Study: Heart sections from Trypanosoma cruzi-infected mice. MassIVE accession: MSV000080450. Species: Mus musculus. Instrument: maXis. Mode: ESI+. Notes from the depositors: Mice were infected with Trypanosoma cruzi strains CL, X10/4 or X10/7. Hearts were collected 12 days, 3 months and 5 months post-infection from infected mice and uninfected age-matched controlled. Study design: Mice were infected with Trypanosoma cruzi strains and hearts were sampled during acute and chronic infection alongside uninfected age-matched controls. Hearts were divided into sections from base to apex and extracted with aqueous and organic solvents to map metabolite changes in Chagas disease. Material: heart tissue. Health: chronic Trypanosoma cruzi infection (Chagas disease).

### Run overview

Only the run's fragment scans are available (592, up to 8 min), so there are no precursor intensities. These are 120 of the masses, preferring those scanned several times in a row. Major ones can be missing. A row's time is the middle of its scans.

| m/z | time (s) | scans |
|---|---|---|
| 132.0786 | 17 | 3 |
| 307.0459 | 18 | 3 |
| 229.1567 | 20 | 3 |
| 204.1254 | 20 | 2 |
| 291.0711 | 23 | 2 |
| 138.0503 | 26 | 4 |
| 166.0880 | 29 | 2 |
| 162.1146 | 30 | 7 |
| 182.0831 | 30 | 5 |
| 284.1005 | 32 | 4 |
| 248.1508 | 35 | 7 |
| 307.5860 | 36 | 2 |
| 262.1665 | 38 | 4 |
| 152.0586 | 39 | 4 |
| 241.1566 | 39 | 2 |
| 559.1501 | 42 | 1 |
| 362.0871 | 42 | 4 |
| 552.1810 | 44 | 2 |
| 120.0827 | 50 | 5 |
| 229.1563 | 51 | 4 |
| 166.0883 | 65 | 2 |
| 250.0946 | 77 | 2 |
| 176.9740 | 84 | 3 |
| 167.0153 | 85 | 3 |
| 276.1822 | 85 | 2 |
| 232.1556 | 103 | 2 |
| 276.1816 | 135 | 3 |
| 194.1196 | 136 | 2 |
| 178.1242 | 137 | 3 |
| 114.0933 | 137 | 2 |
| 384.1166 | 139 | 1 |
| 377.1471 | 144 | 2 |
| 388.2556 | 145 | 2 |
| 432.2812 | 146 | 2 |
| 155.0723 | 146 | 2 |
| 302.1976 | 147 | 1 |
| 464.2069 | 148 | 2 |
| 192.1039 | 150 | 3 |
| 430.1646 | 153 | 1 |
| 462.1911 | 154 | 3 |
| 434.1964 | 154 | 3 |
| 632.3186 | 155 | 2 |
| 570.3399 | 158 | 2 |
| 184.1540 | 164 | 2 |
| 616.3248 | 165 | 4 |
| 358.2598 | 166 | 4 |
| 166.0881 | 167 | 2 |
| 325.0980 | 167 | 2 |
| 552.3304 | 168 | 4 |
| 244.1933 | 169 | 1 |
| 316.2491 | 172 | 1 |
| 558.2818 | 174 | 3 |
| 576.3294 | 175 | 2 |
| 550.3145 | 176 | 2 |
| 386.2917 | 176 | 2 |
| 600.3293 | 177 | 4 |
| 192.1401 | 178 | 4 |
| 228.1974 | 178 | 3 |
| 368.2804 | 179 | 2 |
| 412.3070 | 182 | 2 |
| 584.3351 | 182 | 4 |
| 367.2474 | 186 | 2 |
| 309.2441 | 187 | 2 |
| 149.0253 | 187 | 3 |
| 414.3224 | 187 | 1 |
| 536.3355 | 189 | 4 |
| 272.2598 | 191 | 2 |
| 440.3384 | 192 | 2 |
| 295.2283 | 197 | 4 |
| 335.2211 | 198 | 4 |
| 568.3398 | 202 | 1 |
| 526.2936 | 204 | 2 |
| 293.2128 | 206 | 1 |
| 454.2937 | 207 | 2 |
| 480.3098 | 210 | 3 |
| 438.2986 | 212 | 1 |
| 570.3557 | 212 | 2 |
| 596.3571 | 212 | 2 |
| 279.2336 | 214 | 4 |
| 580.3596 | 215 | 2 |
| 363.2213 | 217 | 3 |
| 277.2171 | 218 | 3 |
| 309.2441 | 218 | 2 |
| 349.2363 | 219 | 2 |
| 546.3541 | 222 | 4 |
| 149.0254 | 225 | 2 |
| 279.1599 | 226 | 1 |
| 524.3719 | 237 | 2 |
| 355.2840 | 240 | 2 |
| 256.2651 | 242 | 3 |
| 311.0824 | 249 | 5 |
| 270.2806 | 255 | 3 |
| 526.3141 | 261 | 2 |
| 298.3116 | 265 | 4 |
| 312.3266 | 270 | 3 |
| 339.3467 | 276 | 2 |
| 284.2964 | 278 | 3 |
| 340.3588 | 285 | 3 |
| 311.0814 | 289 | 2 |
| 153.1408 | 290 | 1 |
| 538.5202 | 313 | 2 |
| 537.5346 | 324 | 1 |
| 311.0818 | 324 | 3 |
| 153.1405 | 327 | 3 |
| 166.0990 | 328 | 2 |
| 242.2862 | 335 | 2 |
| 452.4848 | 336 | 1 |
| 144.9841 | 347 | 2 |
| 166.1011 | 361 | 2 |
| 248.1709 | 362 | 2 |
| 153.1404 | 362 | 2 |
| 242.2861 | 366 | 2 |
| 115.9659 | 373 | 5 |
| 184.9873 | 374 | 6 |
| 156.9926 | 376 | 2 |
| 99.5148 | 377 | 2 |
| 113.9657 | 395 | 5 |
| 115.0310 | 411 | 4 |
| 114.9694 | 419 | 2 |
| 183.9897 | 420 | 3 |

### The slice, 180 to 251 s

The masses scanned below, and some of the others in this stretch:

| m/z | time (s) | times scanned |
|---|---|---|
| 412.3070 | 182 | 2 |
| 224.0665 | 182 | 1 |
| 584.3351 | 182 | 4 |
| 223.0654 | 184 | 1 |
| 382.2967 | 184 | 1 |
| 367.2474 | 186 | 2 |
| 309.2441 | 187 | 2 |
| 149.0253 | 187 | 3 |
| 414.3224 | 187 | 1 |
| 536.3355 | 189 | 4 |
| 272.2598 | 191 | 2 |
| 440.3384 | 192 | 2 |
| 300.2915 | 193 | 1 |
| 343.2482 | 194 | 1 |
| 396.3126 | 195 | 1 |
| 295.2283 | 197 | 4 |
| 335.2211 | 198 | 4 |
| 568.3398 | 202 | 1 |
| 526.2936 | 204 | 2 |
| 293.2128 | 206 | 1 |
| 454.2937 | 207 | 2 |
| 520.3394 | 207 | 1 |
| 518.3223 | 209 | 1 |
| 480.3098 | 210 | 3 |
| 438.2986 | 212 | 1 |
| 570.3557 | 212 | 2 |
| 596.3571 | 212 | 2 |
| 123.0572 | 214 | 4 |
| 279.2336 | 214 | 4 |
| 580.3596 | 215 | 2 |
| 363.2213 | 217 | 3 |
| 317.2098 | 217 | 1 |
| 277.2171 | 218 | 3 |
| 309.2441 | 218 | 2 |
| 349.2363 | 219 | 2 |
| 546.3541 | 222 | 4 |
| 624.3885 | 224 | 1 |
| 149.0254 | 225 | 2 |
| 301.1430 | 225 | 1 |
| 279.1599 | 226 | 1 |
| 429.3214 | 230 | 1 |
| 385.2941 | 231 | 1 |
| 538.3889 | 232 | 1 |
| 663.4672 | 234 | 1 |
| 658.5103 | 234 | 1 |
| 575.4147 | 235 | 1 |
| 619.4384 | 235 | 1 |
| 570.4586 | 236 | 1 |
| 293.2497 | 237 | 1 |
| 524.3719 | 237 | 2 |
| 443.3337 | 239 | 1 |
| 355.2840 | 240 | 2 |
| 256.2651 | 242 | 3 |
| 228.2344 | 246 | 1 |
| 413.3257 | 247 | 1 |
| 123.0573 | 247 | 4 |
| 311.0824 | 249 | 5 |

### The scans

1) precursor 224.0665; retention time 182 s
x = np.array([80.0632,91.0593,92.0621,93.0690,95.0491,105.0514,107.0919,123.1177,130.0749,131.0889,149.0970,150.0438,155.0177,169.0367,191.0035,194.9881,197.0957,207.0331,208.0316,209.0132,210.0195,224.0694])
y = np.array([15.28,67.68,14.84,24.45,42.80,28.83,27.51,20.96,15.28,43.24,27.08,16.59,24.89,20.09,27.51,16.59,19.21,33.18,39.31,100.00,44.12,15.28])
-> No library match. Formula: undetermined.

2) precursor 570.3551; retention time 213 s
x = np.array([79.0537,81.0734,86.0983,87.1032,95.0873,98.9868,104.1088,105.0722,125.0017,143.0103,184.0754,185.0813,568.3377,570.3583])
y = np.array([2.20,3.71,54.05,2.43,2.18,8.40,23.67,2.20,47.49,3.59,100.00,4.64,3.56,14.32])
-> Composition C30H53NO7P+; not identified further.
Peak formulas, by exact mass: m/z 570.3583 precursor; m/z 184.0754 C12H10NO+

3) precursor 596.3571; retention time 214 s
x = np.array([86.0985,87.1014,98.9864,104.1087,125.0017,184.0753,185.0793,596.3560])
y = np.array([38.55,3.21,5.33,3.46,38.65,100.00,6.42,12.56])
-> Probably PC 20:1;O2, C28H54NO10P, as [M+H]+.

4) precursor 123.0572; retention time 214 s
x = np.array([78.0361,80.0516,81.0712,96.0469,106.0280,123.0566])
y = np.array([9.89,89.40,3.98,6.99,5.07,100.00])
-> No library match. Formula: undetermined. Losses from the precursor: HNCO to 80.0516, CH3NO to 78.0361.

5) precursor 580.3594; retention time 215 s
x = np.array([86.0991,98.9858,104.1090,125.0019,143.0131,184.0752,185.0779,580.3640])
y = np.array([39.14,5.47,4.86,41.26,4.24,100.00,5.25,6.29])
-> Ion C28H55NO9P+, likely [M+H]+ of C28H54NO9P; structure open.
Peak formulas, by exact mass: m/z 580.3640 precursor; m/z 98.9858 H4O4P+

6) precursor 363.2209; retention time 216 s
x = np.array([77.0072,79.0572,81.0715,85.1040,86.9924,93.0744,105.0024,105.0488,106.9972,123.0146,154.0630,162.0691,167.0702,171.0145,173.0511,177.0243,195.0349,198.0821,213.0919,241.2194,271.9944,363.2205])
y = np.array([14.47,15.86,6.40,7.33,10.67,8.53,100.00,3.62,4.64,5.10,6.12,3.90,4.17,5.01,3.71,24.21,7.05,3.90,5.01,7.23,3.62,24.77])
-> Best ion formula, uncertain: C18H35O5S+. A better scan would help confirm this. Much of the strong signal is not assigned to this ion.

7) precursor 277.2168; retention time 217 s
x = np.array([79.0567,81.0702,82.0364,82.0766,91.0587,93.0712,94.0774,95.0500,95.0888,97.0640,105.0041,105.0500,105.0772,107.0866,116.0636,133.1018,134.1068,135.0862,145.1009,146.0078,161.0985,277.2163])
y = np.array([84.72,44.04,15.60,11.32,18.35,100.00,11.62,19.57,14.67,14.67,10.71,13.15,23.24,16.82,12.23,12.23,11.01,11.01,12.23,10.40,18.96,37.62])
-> Composition C18H29O2+; not identified further.

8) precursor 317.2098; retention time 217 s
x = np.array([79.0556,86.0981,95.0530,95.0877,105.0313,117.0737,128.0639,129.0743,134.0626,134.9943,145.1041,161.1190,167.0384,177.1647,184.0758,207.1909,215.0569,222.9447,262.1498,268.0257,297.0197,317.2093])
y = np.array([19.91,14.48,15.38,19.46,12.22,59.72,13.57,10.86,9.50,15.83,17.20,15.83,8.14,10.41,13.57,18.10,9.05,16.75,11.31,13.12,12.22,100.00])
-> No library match. Formula: undetermined. Fragments with one fitting formula: 86.0981 C5H12N+, 79.0556 C6H7+.

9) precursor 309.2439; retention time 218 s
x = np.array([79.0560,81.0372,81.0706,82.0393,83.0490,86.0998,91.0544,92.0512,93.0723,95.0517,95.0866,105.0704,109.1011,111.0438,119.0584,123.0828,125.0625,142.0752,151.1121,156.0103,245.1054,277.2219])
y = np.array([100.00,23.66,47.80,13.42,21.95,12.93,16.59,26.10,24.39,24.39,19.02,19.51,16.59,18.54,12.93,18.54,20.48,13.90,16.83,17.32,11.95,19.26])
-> Best ion formula, uncertain: C19H33O3+. Much of the strong signal is not assigned to this ion.

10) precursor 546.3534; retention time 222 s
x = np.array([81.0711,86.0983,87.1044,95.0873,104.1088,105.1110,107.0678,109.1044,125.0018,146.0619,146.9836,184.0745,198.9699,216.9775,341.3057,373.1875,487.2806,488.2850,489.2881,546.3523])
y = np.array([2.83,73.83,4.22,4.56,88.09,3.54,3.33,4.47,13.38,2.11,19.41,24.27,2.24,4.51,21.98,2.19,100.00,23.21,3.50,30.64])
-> A weak lead: LPC 18:0, C26H54NO7P, [M+Na]+.

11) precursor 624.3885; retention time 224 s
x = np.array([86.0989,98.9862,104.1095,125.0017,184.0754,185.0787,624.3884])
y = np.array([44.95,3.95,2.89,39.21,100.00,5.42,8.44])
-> A weak lead: PC 22:1;O2, C30H58NO10P, [M+H]+.
Peak formulas, by exact mass: m/z 624.3884 precursor; m/z 184.0754 C12H10NO+

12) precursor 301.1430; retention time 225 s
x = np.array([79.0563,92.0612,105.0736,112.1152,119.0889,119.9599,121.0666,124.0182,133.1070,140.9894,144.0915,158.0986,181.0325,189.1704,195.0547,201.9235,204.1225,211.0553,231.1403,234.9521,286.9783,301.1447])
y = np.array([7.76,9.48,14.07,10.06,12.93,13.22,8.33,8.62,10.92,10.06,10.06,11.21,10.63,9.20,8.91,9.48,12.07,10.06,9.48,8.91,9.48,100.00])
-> Composition C16H22NaO4+; not identified further. This ion alone may not settle the call. Much of the strong signal is not assigned to this ion.

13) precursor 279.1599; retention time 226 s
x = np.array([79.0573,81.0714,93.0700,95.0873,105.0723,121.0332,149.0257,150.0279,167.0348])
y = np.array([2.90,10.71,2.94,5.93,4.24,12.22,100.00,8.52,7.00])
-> Ion C16H23O4+, likely [M+H]+ of C16H22O4; structure open. Much of the strong signal is not assigned to this ion.

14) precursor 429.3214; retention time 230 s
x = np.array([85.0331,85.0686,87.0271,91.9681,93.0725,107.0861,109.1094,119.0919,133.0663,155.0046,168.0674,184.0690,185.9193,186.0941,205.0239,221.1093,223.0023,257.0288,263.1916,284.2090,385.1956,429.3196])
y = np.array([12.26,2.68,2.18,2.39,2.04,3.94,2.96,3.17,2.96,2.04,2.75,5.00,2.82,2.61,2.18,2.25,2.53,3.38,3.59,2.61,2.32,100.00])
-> Best ion formula, uncertain: C22H46NaO6+. This ion alone may not settle the call.

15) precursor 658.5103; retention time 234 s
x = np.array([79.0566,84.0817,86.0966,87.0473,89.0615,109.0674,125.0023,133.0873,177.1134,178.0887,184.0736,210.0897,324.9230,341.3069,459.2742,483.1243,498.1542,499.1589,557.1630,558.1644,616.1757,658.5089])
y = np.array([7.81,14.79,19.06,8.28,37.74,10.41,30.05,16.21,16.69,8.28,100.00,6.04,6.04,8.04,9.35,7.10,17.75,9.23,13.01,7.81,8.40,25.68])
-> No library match. Formula: undetermined. Fragments with one fitting formula: 86.0966 C5H12N+, 84.0817 C5H10N+.

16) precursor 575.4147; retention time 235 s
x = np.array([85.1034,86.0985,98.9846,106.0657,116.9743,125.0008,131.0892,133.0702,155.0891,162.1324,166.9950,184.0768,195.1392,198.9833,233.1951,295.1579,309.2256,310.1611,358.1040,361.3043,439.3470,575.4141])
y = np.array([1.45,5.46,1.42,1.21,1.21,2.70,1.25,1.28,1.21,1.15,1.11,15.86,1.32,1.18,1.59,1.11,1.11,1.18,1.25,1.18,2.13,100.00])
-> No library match. Formula: undetermined. Fragments with one fitting formula: 106.0657 C7H8N+.

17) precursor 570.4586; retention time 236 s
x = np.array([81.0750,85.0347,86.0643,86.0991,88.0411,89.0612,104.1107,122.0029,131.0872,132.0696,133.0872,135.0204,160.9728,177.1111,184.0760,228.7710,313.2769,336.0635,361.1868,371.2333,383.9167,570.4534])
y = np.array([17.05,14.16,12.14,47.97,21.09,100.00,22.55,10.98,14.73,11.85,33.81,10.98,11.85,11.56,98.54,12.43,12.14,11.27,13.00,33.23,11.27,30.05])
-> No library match. Formula: undetermined. Fragments with one fitting formula: 89.0612 C4H9O2+.

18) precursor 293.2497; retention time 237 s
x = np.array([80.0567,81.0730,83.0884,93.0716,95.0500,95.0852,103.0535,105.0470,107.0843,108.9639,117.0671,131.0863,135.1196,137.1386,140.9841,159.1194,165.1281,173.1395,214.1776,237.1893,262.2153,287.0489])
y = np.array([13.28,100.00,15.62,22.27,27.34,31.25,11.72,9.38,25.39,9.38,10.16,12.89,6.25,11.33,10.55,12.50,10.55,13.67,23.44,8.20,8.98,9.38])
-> Composition C19H33O2+; not identified further. A better scan would help confirm this. Much of the strong signal is not assigned to this ion.

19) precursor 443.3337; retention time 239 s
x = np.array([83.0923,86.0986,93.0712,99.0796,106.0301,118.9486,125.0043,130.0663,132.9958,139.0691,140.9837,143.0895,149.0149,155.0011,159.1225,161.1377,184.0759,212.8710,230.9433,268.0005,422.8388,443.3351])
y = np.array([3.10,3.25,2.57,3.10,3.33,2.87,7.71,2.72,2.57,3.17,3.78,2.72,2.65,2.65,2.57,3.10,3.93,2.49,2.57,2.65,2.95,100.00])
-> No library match. Formula: undetermined. Fragments with one fitting formula: 93.0712 C7H9+.

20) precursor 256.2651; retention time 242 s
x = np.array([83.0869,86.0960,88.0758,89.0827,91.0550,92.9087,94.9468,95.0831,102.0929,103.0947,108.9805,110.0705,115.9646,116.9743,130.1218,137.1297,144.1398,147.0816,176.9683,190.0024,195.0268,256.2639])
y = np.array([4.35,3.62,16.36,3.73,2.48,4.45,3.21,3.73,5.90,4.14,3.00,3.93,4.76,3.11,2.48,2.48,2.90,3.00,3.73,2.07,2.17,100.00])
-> Ion C16H34NO+, likely [M+H]+ of C16H33NO; structure open.

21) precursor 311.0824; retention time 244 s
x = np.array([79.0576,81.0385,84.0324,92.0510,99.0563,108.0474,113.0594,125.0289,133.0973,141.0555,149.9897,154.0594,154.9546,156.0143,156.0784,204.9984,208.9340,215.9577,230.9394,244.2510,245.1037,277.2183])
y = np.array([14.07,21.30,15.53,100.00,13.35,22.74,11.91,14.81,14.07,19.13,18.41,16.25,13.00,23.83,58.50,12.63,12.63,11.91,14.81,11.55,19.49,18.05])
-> Tentatively Sulfadimethoxine, COc1cc(NS(=O)(=O)c2ccc(N)cc2)nc(OC)n1 (C12H14N4O4S, [M+H]+).
Ranked candidates for C12H14N4O4S [M+H]+: Sulfadimethoxine, COc1cc(NS(=O)(=O)c2ccc(N)cc2)nc(OC)n1 (0.56); Sulfadoxine, COc1ncnc(NS(=O)(=O)c2ccc(N)cc2)c1OC (0.13); sulphamoprine, COc1cc(OC)nc(NS(=O)(=O)c2ccc(N)cc2)n1 (0.08); COc1cc(NS(=O)(=O)c2ccc(N)cc2)nc(CO)n1 (in silico) (0.03); other (0.20)
Peak formulas, by exact mass: m/z 245.1037 C12H13N4O2+ (loss of H2O2S); m/z 141.0555 C7H9O3+; m/z 113.0594 C6H9O2+; m/z 108.0474 C3H10NOS+; m/z 99.0563 C4H7N2O+; m/z 92.0510 C6H6N+

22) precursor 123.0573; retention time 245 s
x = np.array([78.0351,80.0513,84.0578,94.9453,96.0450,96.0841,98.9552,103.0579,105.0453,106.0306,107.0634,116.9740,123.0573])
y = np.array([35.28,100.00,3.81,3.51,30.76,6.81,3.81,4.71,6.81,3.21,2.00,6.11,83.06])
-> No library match. Formula: undetermined. Losses from the precursor: HNCO to 80.0513, CH3NO to 78.0351.

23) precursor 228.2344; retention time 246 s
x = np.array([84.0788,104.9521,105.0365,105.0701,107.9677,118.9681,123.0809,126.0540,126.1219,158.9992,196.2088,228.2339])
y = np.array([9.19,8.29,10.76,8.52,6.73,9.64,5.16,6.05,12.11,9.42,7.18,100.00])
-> Best ion formula, uncertain: C14H30NO+. A better scan would help confirm this.

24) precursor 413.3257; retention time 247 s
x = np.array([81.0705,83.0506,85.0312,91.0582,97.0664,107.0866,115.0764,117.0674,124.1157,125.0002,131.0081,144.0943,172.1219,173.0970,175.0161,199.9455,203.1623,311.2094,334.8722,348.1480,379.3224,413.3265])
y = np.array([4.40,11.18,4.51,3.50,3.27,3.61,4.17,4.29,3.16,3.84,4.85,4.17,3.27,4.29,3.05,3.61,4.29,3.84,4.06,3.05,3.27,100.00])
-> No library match. Formula: undetermined. Fragments with one fitting formula: 107.0866 C8H11+, 97.0664 C6H9O+, 83.0506 C5H7O+, 81.0705 C6H9+.

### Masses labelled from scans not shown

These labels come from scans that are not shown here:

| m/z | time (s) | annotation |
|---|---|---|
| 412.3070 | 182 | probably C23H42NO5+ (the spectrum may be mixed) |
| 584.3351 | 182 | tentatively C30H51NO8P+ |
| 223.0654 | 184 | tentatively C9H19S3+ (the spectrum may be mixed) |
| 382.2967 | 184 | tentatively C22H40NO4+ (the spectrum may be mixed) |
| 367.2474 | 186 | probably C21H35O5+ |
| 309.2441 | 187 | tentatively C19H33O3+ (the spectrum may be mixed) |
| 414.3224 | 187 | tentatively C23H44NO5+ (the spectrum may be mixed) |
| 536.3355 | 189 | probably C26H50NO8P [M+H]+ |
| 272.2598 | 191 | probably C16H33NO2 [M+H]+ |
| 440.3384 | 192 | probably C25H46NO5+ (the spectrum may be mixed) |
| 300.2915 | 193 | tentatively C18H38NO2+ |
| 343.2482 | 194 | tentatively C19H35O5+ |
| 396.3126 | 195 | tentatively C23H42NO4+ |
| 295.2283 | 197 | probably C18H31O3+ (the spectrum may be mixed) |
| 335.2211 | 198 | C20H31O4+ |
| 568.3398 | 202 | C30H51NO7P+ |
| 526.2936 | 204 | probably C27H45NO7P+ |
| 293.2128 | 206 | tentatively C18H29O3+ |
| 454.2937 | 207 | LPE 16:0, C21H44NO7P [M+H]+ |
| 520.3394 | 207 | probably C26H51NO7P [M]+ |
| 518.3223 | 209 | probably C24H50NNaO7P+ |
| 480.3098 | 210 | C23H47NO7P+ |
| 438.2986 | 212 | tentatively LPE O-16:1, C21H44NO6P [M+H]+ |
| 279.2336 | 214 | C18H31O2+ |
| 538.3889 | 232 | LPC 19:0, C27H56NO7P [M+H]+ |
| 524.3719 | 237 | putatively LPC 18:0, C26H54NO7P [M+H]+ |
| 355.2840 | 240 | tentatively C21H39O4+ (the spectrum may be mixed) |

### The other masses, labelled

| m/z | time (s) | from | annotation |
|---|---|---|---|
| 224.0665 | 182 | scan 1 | unassigned |
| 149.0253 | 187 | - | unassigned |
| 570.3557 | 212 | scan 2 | C30H53NO7P+ |
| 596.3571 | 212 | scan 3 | likely PC 20:1;O2, C28H54NO10P [M+H]+ |
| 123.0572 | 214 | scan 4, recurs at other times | unassigned (perhaps background, or a peak's tail) |
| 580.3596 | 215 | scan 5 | probably C28H54NO9P [M+H]+ |
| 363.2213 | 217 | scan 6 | tentatively C18H35O5S+ (the spectrum may be mixed) |
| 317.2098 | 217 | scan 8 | unassigned |
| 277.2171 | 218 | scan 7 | probably C18H29O2+ |
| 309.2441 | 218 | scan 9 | tentatively C19H33O3+ (the spectrum may be mixed) |
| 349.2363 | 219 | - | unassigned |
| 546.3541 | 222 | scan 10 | tentatively LPC 18:0, C26H54NO7P [M+Na]+ |
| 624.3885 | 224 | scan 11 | tentatively PC 22:1;O2, C30H58NO10P [M+H]+ |
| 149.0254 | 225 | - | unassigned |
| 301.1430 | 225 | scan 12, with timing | probably [M+Na]+ of the molecule that gives 279.1599 (C16H22O4) |
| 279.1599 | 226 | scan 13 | probably C16H22O4 [M+H]+ (the spectrum may be mixed) |
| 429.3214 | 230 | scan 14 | tentatively C22H46NaO6+ |
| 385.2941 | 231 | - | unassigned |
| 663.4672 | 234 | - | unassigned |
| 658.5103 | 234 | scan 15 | unassigned |
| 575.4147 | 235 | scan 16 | unassigned |
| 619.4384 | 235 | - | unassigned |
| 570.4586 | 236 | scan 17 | unassigned |
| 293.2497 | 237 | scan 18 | probably C19H33O2+ (the spectrum may be mixed) |
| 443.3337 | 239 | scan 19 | unassigned |
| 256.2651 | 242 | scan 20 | probably C16H33NO [M+H]+ |
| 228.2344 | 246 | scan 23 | tentatively C14H30NO+ |
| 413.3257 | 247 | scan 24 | unassigned |
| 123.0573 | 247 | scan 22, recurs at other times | unassigned (perhaps background, or a peak's tail) |
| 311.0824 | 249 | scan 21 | tentatively Sulfadimethoxine, C12H14N4O4S [M+H]+, often an added standard |

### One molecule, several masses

- At 226 s, 2 masses probably come from one molecule, C16H22O4: 279.1599 [M+H]+ and 301.1430 [M+Na]+.